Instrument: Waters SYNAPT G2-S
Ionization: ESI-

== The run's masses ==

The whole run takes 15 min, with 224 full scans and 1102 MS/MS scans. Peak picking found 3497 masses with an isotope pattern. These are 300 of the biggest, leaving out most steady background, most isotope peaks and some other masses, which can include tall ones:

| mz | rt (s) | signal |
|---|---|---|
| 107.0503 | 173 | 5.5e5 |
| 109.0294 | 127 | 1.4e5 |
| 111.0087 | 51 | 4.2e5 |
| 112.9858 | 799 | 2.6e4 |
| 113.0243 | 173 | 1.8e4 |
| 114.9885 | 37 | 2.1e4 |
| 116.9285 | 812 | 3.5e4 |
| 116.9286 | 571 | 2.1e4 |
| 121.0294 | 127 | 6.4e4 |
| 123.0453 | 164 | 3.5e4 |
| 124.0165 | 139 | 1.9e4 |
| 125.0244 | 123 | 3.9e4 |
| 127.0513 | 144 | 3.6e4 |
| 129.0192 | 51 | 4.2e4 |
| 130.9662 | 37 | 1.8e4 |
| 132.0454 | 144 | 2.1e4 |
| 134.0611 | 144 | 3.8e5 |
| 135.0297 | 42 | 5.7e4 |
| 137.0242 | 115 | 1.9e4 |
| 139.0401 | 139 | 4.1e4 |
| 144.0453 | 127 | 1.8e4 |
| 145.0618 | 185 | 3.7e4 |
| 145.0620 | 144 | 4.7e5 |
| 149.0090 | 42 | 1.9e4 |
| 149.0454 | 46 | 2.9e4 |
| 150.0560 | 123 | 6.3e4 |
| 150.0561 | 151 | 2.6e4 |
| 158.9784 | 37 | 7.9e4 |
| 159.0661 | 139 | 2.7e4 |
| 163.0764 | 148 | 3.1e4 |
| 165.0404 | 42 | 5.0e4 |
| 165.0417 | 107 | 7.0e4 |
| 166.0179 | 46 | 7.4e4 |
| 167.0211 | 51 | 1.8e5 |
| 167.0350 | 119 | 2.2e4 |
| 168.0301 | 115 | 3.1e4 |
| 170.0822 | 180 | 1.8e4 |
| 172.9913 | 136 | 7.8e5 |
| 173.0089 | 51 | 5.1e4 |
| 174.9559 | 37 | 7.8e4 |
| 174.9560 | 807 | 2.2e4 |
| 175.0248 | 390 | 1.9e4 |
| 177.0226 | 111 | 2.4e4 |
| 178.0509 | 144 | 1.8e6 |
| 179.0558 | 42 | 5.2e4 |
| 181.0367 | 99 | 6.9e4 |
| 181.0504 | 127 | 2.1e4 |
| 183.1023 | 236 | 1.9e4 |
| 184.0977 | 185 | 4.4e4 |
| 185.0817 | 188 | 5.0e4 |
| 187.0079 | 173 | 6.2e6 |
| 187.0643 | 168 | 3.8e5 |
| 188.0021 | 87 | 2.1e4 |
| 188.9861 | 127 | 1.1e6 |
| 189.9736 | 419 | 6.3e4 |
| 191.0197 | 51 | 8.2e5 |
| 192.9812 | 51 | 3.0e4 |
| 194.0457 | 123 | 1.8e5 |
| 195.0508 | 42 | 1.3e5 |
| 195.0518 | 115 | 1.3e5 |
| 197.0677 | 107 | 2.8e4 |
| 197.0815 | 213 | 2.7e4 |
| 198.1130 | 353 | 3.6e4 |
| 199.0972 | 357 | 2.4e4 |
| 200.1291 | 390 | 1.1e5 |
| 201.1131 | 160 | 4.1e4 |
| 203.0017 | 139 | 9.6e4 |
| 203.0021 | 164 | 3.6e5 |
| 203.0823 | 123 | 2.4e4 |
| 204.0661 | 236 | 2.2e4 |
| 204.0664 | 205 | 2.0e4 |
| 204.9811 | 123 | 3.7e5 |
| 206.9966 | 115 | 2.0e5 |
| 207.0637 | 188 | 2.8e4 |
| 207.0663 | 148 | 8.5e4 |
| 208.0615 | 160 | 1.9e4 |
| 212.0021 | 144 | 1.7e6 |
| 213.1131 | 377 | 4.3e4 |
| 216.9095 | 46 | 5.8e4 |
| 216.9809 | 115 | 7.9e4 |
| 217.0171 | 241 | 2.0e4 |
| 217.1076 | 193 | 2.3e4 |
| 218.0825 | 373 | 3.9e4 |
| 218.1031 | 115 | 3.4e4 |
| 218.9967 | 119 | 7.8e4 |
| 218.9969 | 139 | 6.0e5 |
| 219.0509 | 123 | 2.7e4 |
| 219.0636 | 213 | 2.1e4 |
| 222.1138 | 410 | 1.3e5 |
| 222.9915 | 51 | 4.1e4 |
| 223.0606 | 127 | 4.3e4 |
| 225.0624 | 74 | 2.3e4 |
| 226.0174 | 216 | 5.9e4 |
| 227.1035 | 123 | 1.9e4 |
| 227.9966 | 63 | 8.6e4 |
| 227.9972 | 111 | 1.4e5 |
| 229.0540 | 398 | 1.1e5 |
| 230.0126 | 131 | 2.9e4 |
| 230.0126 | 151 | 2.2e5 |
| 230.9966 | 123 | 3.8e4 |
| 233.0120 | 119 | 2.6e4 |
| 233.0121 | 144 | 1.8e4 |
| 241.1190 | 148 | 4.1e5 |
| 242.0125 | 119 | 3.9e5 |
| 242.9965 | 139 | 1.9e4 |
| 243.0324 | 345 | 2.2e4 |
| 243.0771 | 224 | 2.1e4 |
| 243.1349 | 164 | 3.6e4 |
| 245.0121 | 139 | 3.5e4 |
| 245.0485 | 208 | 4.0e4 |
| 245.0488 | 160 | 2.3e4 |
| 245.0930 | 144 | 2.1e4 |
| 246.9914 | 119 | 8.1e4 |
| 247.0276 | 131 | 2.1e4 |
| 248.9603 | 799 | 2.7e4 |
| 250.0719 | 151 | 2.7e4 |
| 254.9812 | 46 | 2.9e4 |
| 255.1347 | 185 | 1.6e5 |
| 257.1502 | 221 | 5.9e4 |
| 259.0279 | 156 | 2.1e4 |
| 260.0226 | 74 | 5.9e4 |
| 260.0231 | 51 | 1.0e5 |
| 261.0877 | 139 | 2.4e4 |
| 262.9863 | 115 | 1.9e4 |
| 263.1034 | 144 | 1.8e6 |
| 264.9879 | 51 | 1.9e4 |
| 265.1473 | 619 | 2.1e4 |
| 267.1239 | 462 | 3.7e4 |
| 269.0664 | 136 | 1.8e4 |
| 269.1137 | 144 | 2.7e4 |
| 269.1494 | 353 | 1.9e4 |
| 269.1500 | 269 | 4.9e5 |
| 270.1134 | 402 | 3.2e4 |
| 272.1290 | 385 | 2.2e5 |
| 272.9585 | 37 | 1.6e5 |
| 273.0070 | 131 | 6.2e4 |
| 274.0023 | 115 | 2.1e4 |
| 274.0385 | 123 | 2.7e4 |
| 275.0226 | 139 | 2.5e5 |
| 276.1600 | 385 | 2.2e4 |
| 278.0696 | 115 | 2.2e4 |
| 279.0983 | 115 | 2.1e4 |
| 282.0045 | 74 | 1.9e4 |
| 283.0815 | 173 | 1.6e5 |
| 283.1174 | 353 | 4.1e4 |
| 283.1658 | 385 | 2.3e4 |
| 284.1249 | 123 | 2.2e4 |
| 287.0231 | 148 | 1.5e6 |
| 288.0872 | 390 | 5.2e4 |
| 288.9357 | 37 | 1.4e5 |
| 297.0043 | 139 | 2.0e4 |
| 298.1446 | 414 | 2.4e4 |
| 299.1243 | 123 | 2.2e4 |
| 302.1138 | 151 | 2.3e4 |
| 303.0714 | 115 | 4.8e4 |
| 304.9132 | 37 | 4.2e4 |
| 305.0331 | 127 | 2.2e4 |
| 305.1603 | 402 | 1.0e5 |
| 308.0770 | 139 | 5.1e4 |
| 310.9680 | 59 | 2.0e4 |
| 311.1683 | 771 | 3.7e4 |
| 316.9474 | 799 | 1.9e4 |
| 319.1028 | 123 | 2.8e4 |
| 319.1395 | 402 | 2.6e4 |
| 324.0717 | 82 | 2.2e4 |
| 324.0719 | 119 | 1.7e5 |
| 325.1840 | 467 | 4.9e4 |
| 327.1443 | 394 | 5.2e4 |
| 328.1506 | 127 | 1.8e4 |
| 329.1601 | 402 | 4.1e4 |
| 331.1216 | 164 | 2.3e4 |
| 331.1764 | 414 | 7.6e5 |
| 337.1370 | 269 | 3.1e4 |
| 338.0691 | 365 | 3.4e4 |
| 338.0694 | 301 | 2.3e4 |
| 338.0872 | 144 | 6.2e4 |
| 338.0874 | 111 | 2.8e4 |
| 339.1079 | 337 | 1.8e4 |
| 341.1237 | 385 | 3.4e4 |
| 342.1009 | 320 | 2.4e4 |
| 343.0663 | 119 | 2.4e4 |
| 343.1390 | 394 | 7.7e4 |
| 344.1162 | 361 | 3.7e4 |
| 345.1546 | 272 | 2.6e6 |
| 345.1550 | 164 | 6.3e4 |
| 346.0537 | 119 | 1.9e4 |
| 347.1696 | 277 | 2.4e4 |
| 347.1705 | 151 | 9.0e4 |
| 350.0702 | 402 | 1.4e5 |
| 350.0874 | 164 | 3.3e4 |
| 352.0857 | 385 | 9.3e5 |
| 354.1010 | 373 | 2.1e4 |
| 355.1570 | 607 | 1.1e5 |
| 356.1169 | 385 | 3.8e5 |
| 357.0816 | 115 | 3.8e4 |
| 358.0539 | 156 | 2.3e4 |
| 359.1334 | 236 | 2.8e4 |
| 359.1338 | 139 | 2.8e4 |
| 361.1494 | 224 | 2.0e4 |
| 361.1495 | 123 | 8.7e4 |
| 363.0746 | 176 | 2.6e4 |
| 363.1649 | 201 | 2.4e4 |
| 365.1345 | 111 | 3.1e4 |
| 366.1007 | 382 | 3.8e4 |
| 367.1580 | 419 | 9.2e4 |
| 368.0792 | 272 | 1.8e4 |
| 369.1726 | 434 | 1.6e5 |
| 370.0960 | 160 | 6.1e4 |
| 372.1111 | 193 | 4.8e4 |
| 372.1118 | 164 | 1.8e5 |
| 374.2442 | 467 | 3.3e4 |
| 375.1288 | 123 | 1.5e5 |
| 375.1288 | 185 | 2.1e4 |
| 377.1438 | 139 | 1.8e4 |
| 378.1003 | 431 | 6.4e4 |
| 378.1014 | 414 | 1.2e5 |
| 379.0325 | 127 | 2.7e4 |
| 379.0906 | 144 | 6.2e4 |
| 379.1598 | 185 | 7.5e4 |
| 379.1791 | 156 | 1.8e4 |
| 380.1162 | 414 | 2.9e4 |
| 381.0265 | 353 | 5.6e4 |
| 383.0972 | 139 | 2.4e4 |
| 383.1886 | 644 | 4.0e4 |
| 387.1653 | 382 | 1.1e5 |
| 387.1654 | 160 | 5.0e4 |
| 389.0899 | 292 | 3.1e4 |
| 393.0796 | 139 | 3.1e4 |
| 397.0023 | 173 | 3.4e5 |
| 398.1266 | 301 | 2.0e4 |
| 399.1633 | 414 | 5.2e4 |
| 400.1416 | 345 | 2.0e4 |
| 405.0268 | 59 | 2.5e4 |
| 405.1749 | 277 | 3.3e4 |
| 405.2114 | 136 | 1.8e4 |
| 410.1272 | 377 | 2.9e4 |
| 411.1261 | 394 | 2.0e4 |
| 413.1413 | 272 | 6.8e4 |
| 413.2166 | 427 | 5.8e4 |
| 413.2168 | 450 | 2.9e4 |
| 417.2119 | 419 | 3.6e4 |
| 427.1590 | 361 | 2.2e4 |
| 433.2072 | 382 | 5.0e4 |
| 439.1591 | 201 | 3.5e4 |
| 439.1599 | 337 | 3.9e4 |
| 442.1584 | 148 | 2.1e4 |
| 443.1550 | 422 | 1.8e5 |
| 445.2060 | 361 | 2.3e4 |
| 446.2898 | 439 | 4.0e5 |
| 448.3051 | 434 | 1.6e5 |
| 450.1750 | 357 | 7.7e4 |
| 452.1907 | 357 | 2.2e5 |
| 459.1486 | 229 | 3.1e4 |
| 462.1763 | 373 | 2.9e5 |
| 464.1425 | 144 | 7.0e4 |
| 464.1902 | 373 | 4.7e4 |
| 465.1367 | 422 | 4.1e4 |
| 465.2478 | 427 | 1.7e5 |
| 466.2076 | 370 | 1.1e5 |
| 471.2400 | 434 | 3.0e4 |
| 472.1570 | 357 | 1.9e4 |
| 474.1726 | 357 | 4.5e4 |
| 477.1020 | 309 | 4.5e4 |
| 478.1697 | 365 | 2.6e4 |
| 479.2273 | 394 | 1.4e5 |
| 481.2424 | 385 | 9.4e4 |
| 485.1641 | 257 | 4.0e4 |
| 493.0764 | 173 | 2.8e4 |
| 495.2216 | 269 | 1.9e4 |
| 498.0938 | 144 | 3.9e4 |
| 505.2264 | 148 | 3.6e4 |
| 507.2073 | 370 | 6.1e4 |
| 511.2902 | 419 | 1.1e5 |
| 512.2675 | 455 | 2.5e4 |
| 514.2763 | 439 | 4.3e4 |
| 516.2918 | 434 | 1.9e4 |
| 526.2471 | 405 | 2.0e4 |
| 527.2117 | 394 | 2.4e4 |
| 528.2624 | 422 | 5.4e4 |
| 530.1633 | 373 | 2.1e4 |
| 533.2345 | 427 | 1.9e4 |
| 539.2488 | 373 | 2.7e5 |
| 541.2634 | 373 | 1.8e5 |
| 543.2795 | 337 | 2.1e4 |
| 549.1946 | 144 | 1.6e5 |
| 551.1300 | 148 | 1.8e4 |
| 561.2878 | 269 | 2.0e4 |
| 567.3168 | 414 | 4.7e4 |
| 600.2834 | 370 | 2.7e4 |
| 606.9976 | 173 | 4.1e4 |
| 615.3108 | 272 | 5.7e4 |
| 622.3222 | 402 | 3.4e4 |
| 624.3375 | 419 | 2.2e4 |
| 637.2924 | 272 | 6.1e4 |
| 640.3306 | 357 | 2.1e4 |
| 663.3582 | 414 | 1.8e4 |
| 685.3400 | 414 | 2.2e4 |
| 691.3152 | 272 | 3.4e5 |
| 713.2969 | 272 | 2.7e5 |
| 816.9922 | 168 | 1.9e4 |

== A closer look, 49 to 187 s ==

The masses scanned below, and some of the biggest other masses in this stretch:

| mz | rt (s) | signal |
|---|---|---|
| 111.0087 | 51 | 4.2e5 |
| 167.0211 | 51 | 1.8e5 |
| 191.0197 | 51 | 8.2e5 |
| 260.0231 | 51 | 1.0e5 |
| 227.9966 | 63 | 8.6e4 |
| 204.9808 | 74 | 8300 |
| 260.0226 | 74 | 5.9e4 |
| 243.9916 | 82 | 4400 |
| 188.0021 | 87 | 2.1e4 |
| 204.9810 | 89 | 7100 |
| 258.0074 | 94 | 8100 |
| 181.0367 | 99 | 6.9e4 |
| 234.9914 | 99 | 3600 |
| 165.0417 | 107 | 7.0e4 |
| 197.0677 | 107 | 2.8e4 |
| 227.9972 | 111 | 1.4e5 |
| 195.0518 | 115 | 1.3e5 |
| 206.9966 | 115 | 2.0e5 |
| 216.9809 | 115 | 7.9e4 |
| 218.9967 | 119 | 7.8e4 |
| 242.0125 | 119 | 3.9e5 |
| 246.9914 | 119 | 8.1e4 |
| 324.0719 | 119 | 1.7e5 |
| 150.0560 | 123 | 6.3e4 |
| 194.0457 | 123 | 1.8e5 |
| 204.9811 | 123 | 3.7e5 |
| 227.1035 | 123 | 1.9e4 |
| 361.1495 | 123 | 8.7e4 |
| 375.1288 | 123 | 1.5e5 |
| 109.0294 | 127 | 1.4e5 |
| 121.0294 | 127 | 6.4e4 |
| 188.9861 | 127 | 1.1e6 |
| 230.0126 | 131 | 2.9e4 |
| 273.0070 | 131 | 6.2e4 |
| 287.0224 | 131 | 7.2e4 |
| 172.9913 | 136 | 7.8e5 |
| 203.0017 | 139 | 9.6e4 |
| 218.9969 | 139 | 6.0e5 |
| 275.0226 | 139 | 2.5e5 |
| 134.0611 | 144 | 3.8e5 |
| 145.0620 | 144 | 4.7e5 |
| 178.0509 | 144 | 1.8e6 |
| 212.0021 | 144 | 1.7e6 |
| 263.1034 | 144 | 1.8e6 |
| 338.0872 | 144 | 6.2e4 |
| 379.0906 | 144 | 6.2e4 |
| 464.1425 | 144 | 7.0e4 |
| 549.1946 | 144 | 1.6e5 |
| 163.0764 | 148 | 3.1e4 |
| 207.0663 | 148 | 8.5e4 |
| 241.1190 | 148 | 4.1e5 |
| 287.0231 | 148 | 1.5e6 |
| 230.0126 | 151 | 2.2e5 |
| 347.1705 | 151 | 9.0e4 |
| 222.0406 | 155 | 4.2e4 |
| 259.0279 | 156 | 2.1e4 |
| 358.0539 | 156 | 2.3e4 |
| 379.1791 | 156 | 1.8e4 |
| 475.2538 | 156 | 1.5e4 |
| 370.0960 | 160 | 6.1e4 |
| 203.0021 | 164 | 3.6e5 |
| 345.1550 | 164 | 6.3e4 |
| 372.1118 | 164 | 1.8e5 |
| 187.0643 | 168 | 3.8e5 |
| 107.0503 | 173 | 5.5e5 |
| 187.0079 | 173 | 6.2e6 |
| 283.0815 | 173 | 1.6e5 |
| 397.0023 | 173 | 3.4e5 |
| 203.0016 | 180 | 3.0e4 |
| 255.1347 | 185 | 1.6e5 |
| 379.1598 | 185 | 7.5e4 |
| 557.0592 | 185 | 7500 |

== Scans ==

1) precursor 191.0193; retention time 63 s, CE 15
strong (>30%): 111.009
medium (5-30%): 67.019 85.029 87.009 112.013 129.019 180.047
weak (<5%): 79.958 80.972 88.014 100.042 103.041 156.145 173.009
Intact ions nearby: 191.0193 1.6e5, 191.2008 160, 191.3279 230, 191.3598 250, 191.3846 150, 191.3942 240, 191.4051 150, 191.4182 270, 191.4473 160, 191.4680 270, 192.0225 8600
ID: [M-H]-, C6H8O7, O=C(O)CC(O)(CC(=O)O)C(=O)O, Citric acid [level 2].
Peak formulas, by exact mass:
  67.019 C4H3O-
  85.029 C4H5O2-
  87.009 C3H3O3-
  111.009 C5H3O3-
  129.019 C5H5O4-
  173.009 C6H5O6-

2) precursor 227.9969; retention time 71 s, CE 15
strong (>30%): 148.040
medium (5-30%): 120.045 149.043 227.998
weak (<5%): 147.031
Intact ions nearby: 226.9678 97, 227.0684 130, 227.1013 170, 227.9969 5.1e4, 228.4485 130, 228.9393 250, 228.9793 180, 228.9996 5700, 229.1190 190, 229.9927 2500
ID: Composition C8H6NO5S-; not identified further.
Peak formulas, by exact mass:
  120.045 C7H6NO-
  148.040 C8H6NO2-
  227.998 C8H6NO5S- (precursor)

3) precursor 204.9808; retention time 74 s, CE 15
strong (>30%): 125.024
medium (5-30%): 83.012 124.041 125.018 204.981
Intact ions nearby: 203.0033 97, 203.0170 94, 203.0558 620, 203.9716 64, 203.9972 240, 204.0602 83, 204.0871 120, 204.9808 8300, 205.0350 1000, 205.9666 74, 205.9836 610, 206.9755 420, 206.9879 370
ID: Likely formula C6H6O6S ([M-H]-, ion C6H5O6S-).
Peak formulas, by exact mass:
  125.024 C6H5O3-
  204.981 C6H5O6S- (precursor)

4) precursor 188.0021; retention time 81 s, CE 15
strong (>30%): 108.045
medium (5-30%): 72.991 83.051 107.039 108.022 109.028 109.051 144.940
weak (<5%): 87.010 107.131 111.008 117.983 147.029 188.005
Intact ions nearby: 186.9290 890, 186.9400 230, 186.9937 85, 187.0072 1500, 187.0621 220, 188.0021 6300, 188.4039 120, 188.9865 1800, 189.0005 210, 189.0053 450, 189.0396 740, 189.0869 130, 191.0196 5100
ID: Likely formula C6H7NO4S ([M-H]-, ion C6H6NO4S-).
Peak formulas, by exact mass:
  87.010 C3H3O3-
  108.045 C6H6NO-
  109.028 C6H5O2-
  111.008 C5H3O3-
Possible structures for C6H7NO4S [M-H]- (probability):
  2-aminophenol-4-sulfonic acid, Nc1cc(S(=O)(=O)O)ccc1O: 0.07
  Cc1ccc(OS(=O)(=O)O)cn1 (in silico): 0.03
  none of these: 0.90

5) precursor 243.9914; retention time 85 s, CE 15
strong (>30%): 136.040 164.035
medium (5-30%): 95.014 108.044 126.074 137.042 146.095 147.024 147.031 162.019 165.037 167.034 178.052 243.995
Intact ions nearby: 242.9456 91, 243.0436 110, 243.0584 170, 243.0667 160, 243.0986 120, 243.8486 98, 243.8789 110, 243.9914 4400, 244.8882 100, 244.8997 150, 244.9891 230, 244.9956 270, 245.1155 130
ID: Likely formula C8H7NO6S ([M-H]-, ion C8H6NO6S-).
Peak formulas, by exact mass:
  95.014 C5H3O2-
  136.040 C7H6NO2-
  164.035 C8H6NO3-
  243.995 C8H6NO6S- (precursor)

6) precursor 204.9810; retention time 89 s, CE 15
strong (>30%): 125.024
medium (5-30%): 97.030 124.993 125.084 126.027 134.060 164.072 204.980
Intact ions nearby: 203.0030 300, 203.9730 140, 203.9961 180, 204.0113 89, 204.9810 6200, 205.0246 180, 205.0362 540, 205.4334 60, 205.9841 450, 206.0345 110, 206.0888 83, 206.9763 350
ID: Likely formula C6H6O6S ([M-H]-, ion C6H5O6S-). Likely class: Organic sulfuric acids and derivatives.
Peak formulas, by exact mass:
  97.030 C5H5O2-
  125.024 C6H5O3-
  204.980 C6H5O6S- (precursor)
Possible structures for C6H6O6S [M-H]- (probability):
  3-Hydroxy-2-methyl-4-pyrone sulfate, Cc1occc(=O)c1OS(=O)(=O)O: 0.16
  4-hydroxycatechol sulfate, O=S(=O)(O)Oc1cc(O)ccc1O: 0.10
  Pyrogallol-2-O-sulfate, O=S(=O)(O)Oc1c(O)cccc1O: 0.05
  Pyrogallol-1-O-sulphate, O=S(=O)(O)Oc1cccc(O)c1O: 0.03
  (3,4-dihydroxyphenyl) hydrogen sulfate, O=S(=O)(O)Oc1ccc(O)c(O)c1 (in silico): 0.03
  none of these: 0.63

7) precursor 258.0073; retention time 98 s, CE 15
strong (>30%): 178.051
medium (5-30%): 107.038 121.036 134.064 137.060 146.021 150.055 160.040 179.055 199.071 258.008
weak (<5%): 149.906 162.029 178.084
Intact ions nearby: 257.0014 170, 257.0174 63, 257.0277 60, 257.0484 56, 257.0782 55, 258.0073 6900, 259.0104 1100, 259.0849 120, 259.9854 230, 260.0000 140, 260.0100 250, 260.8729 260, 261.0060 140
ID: Likely formula C9H9NO6S ([M-H]-, ion C9H8NO6S-).
Peak formulas, by exact mass:
  150.055 C8H8NO2-
  160.040 C9H6NO2-
  178.051 C9H8NO3-
  258.008 C9H8NO6S- (precursor)

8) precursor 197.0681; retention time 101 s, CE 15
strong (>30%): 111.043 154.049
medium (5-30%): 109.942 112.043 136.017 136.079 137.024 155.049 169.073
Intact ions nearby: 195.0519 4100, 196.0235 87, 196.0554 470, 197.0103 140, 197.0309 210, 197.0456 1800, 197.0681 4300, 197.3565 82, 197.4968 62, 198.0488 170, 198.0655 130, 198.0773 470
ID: Likely formula C7H10N4O3 ([M-H]-, ion C7H9N4O3-). Likely class: Diazines.
Peak formulas, by exact mass:
  169.073 C6H9N4O2-
Possible structures for C7H10N4O3 [M-H]- (probability):
  CN(C=O)c1c(N)[nH]c(=O)n(C)c1=O: 0.06
  CNc1[nH]c(=O)[nH]c(=O)c1N(C)C=O: 0.06
  6-Amino-5-(N-methylformylamino)-1-methyluracil, CN(C=O)c1c(N)n(C)c(=O)[nH]c1=O: 0.04
  6-Amino-5-formamido-1,3-dimethyluracil, Cn1c(N)c(NC=O)c(=O)n(C)c1=O: 0.03
  none of these: 0.81

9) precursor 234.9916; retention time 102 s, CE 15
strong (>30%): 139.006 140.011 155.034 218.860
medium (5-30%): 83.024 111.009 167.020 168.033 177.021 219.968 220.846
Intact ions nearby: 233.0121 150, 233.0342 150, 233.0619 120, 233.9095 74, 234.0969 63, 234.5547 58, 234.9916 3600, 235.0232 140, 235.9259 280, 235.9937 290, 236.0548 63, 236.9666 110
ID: Likely formula C7H8O7S ([M-H]-, ion C7H7O7S-).

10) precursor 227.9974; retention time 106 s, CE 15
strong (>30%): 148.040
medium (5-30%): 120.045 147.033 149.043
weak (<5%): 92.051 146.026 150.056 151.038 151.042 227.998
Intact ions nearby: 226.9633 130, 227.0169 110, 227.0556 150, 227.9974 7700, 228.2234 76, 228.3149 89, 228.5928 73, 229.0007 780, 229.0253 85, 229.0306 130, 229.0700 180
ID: Likely formula C8H7NO5S ([M-H]-, ion C8H6NO5S-).
Peak formulas, by exact mass:
  120.045 C7H6NO-
  148.040 C8H6NO2-
  227.998 C8H6NO5S- (precursor)
Possible structures for C8H7NO5S [M-H]- (probability):
  (2-oxo-1,3-dihydroindol-5-yl) hydrogen sulfate, O=C1Cc2cc(OS(=O)(=O)O)ccc2N1: 0.22
  (5-hydroxy-1H-indol-6-yl) hydrogen sulfate, O=S(=O)(O)Oc1cc2[nH]ccc2cc1O: 0.07
  O=C1Cc2ccc(OS(=O)(=O)O)cc2N1 (in silico): 0.04
  none of these: 0.67

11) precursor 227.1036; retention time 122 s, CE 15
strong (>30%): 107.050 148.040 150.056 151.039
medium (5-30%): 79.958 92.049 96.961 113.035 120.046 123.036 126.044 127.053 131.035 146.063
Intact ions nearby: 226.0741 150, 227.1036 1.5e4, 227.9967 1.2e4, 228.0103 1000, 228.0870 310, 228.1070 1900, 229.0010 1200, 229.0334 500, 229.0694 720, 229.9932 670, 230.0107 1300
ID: Ion formula probably C10H15N2O4-. This spectrum alone may not be enough to confirm it.
Peak formulas, by exact mass:
  92.049 C6H6N-
  107.050 C7H7O-
  113.035 C4H5N2O2-
  120.046 C7H6NO-
  127.053 C5H7N2O2-
  131.035 C5H7O4-
  148.040 C8H6NO2-
  150.056 C8H8NO2-
  151.039 C8H7O3-
Possible structures for C10H16N2O4 [M-H]- (probability):
  Pyroglutamylvaline, CC(C)C(NC(=O)C1CCC(=O)N1)C(=O)O: 0.51
  2-[(5-oxopyrrolidine-2-carbonyl)amino]pentanoic acid, CCCC(NC(=O)C1CCC(=O)N1)C(=O)O: 0.03
  none of these: 0.46

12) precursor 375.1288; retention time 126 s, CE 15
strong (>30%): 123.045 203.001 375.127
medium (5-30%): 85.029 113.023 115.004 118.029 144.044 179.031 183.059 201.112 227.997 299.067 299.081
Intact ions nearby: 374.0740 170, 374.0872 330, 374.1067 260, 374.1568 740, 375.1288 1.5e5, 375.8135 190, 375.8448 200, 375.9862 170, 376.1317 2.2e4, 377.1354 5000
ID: Ion formula probably C16H23O10-. A better scan would help confirm this.

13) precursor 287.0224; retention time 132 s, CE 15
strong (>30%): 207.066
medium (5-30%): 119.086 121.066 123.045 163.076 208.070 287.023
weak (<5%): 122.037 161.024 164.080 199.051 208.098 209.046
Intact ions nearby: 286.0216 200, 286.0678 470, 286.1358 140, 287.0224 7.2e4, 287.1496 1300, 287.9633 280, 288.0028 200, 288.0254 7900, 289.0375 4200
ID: Likely formula C11H12O7S ([M-H]-, ion C11H11O7S-).
Peak formulas, by exact mass:
  119.086 C9H11-
  121.066 C8H9O-
  123.045 C7H7O2-
  163.076 C10H11O2-
  207.066 C11H11O4-
  287.023 C11H11O7S- (precursor)
Possible structures for C11H12O7S [M-H]- (probability):
  O=C1CCC(Cc2ccc(OS(=O)(=O)O)c(O)c2)O1: 0.21
  O=C1CCC(Cc2ccc(O)c(OS(=O)(=O)O)c2)O1: 0.12
  none of these: 0.67

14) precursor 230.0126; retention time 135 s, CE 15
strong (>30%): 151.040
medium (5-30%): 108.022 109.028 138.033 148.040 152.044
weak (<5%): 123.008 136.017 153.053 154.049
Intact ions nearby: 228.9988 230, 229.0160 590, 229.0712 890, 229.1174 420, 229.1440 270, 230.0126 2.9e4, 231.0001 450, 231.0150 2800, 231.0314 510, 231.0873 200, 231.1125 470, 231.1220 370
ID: Likely formula C8H9NO5S ([M-H]-, ion C8H8NO5S-).
Peak formulas, by exact mass:
  109.028 C6H5O2-
  148.040 C8H6NO2-
  151.040 C8H7O3-

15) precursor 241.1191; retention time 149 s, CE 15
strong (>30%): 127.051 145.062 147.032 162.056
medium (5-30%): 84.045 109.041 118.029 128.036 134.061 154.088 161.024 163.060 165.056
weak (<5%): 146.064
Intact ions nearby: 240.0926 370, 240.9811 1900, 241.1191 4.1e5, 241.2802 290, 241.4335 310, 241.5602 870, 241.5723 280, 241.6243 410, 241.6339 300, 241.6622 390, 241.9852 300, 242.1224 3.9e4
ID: Likely formula C11H18N2O4 ([M-H]-, ion C11H17N2O4-). A better scan would help confirm this.
Peak formulas, by exact mass:
  84.045 C4H6NO-
  109.041 C5H5N2O-
  118.029 C7H4NO-
  127.051 C5H7N2O2-
  128.036 C5H6NO3-
  134.061 C8H8NO-
  145.062 C5H9N2O3-
  154.088 C8H12NO2-
  162.056 C9H8NO2-
  165.056 C9H9O3-
Possible structures for C11H18N2O4 [M-H]- (probability):
  CCC=CCC(=O)NC(CCC(N)=O)C(=O)O (in silico): 0.11
  none of these: 0.89

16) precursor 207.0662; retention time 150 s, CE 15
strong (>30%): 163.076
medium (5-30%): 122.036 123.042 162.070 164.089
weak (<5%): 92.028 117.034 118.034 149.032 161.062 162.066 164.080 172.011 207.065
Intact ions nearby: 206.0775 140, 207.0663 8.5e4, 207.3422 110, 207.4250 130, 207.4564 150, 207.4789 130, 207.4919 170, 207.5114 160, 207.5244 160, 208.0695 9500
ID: Ion formula probably C11H11O4-. May be an in-source fragment.
Peak formulas, by exact mass:
  163.076 C10H11O2-
  207.065 C11H11O4- (precursor)

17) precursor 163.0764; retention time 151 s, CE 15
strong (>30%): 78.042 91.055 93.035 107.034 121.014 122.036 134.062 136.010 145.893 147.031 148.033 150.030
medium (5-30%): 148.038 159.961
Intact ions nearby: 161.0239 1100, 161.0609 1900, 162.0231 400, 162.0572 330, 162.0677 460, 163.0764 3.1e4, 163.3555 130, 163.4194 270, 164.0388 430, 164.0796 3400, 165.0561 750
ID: Appears at about the same time as scan 16, whose fragments include this mass, so it may be a piece broken off in the ion source. From this scan alone: Composition C10H11O2-; not identified further. A better scan would help confirm this. Much of the strong signal is not assigned to this ion.

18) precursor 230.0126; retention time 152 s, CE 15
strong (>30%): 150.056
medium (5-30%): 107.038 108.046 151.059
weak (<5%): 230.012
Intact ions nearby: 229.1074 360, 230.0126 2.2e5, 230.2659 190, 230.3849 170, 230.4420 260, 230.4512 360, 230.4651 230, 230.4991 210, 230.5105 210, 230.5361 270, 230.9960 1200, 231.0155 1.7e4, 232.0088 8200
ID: Tentatively Paracetamol sulfate, CC(=O)Nc1ccc(OS(=O)(=O)O)cc1 (C8H9NO5S, [M-H]-).
Peak formulas, by exact mass:
  108.046 C6H6NO-
  150.056 C8H8NO2-
  230.012 C8H8NO5S- (precursor)
Possible structures for C8H9NO5S [M-H]- (probability):
  Paracetamol sulfate, CC(=O)Nc1ccc(OS(=O)(=O)O)cc1: 0.62
  none of these: 0.38

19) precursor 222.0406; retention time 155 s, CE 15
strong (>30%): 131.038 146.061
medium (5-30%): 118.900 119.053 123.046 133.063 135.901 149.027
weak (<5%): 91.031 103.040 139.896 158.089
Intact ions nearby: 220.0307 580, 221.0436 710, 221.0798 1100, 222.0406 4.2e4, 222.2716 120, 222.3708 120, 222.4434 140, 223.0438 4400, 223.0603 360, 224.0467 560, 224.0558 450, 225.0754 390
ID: Tentative formulas, best first: C10H8NO5- 0.94. Top candidate: [M-H]- of C10H9NO5.

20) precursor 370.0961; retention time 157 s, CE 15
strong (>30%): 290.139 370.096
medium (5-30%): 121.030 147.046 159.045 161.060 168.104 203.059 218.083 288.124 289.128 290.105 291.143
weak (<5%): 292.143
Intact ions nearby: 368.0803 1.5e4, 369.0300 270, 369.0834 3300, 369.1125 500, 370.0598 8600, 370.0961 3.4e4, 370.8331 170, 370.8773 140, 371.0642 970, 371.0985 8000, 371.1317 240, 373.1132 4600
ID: Precursor loses SO3 to 290.139. Tentative formulas, best first: C16H20NO7S- 0.40.

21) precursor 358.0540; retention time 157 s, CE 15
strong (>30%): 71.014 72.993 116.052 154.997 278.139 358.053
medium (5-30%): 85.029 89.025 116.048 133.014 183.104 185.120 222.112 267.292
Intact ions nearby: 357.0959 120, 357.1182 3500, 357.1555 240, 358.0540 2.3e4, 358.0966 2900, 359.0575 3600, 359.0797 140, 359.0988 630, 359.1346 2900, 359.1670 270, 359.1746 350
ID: Unknown.

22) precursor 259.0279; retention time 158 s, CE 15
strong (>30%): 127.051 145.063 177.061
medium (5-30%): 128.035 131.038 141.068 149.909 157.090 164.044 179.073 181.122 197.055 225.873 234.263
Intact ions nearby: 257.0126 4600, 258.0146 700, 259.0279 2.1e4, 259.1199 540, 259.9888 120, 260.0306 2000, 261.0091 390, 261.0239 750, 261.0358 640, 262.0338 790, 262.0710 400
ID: Ion formula probably C10H11O6S-. A better scan would help confirm this. Much of the strong signal is not assigned to this ion.

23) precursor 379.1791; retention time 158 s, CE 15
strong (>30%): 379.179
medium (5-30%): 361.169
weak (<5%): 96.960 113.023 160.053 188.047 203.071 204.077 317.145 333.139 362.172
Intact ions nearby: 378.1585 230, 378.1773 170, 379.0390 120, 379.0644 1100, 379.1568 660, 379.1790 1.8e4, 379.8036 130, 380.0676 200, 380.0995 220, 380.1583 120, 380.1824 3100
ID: Precursor loses H2O to 361.169. Tentative formulas, best first: C17H31O7S- 0.41.

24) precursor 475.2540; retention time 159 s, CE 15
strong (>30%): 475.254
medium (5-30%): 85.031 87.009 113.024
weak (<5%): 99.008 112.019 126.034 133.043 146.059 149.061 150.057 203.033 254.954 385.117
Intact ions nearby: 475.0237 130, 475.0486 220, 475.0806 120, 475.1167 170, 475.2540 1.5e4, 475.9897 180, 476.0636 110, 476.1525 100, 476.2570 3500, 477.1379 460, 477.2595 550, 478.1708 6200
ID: Unknown.

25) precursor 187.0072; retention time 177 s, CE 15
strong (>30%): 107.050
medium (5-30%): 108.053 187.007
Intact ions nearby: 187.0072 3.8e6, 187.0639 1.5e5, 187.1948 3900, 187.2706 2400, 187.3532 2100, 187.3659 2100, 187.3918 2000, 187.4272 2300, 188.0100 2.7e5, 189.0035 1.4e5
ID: Composition C7H7O4S-; not identified further.
Peak formulas, by exact mass:
  107.050 C7H7O-
  187.007 C7H7O4S- (precursor)

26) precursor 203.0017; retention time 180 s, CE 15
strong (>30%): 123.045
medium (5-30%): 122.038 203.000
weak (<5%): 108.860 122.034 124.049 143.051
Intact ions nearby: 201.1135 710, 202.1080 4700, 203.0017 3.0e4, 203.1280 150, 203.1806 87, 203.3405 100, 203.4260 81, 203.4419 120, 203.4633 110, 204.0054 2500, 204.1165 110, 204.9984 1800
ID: Likely formula C7H8O5S ([M-H]-, ion C7H7O5S-). Likely class: Organic sulfuric acids and derivatives.
Peak formulas, by exact mass:
  123.045 C7H7O2-
  203.000 C7H7O5S- (precursor)
Possible structures for C7H8O5S [M-H]- (probability):
  2-Methoxyphenol sulfate, COc1ccccc1OS(=O)(=O)O: 0.26
  3-Methoxyphenol sulfate, COc1cccc(OS(=O)(=O)O)c1: 0.07
  none of these: 0.67

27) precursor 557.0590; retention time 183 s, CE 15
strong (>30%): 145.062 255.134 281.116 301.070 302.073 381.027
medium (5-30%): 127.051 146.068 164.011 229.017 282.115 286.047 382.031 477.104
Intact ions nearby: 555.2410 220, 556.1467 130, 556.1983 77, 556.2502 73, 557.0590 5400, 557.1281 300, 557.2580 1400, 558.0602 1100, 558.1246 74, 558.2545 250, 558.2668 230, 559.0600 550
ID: Precursor loses SO3 to 477.104, C6H8O6 to 381.027.

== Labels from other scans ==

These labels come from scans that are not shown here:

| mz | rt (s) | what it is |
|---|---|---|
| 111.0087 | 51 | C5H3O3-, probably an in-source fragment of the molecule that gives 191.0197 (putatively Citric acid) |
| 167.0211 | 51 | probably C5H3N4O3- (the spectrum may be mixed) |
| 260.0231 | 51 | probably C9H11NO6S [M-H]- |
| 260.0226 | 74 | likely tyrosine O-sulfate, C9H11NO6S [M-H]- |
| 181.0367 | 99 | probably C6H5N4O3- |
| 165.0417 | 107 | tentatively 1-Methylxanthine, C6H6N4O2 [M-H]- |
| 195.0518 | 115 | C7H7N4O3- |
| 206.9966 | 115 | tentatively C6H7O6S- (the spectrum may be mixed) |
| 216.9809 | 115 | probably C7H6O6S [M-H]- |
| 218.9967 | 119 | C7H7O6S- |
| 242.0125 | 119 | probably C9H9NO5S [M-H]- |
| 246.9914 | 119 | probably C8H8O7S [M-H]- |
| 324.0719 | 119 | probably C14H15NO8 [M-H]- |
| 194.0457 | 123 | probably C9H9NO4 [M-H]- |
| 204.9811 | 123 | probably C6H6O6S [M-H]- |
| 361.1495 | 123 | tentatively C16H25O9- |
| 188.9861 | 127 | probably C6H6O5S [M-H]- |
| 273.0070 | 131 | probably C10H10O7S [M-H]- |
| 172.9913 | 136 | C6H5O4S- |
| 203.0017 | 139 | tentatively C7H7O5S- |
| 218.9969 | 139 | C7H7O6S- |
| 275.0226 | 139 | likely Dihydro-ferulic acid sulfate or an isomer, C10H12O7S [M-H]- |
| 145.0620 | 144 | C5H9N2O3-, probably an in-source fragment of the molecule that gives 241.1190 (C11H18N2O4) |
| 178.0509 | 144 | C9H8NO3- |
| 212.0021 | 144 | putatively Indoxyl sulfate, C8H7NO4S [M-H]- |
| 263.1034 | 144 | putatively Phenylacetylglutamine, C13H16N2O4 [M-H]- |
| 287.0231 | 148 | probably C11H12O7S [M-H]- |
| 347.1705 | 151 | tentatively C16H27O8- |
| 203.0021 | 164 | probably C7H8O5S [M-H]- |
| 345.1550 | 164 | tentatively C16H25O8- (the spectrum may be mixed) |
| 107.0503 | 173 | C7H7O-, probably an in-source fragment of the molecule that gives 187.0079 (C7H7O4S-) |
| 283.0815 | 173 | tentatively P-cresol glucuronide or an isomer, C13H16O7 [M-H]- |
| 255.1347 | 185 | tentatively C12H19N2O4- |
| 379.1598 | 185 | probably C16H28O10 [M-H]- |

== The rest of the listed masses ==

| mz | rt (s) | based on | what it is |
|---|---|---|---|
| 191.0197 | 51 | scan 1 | putatively Citric acid, C6H8O7 [M-H]- |
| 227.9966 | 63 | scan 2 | C8H6NO5S- |
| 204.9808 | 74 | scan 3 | probably C6H6O6S [M-H]- |
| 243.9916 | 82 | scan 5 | probably C8H7NO6S [M-H]- |
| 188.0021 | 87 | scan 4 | probably C6H7NO4S [M-H]- |
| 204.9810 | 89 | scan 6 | probably C6H6O6S [M-H]- |
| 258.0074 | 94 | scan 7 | probably C9H9NO6S [M-H]- |
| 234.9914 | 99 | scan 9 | probably C7H8O7S [M-H]- |
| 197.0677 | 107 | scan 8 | probably C7H10N4O3 [M-H]- |
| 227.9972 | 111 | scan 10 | probably C8H7NO5S [M-H]- |
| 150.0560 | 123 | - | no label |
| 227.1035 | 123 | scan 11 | tentatively C10H15N2O4- |
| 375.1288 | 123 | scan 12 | tentatively C16H23O10- |
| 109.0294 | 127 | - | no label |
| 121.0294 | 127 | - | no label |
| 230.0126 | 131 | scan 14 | probably C8H9NO5S [M-H]- |
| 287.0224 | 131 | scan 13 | probably C11H12O7S [M-H]- |
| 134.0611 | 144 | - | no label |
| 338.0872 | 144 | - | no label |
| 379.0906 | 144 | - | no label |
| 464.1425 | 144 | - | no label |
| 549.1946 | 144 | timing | probably [2M+Na-2H]- of the molecule that gives 263.1034 (putatively Phenylacetylglutamine) |
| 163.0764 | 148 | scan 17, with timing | C10H11O2-, probably an in-source fragment of the molecule that gives 207.0663 (tentatively C11H11O4-) |
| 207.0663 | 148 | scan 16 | tentatively C11H11O4- |
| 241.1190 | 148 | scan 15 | probably C11H18N2O4 [M-H]- |
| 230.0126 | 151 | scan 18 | tentatively Paracetamol sulfate, C8H9NO5S [M-H]- |
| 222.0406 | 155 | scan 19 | no label |
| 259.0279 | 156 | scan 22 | tentatively C10H11O6S- (the spectrum may be mixed) |
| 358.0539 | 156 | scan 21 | no label |
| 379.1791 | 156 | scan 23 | no label |
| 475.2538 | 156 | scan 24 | no label |
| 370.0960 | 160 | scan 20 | no label |
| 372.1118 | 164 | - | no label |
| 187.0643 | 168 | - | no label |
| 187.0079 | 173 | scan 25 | C7H7O4S- |
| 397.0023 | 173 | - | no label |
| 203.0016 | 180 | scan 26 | probably C7H8O5S [M-H]- |
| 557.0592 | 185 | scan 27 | no label |

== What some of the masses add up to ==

- At 51 s, 2 masses probably come from one molecule, putatively Citric acid (C6H8O7): 191.0197 [M-H]- and 111.0087 fragment.
- At 144 s, 2 masses probably come from one molecule, putatively Phenylacetylglutamine (C13H16N2O4): 263.1034 [M-H]- and 549.1946 [2M+Na-2H]-.
- At 148 s, 2 masses probably come from one molecule, C11H18N2O4: 241.1190 [M-H]- and 145.0620 fragment.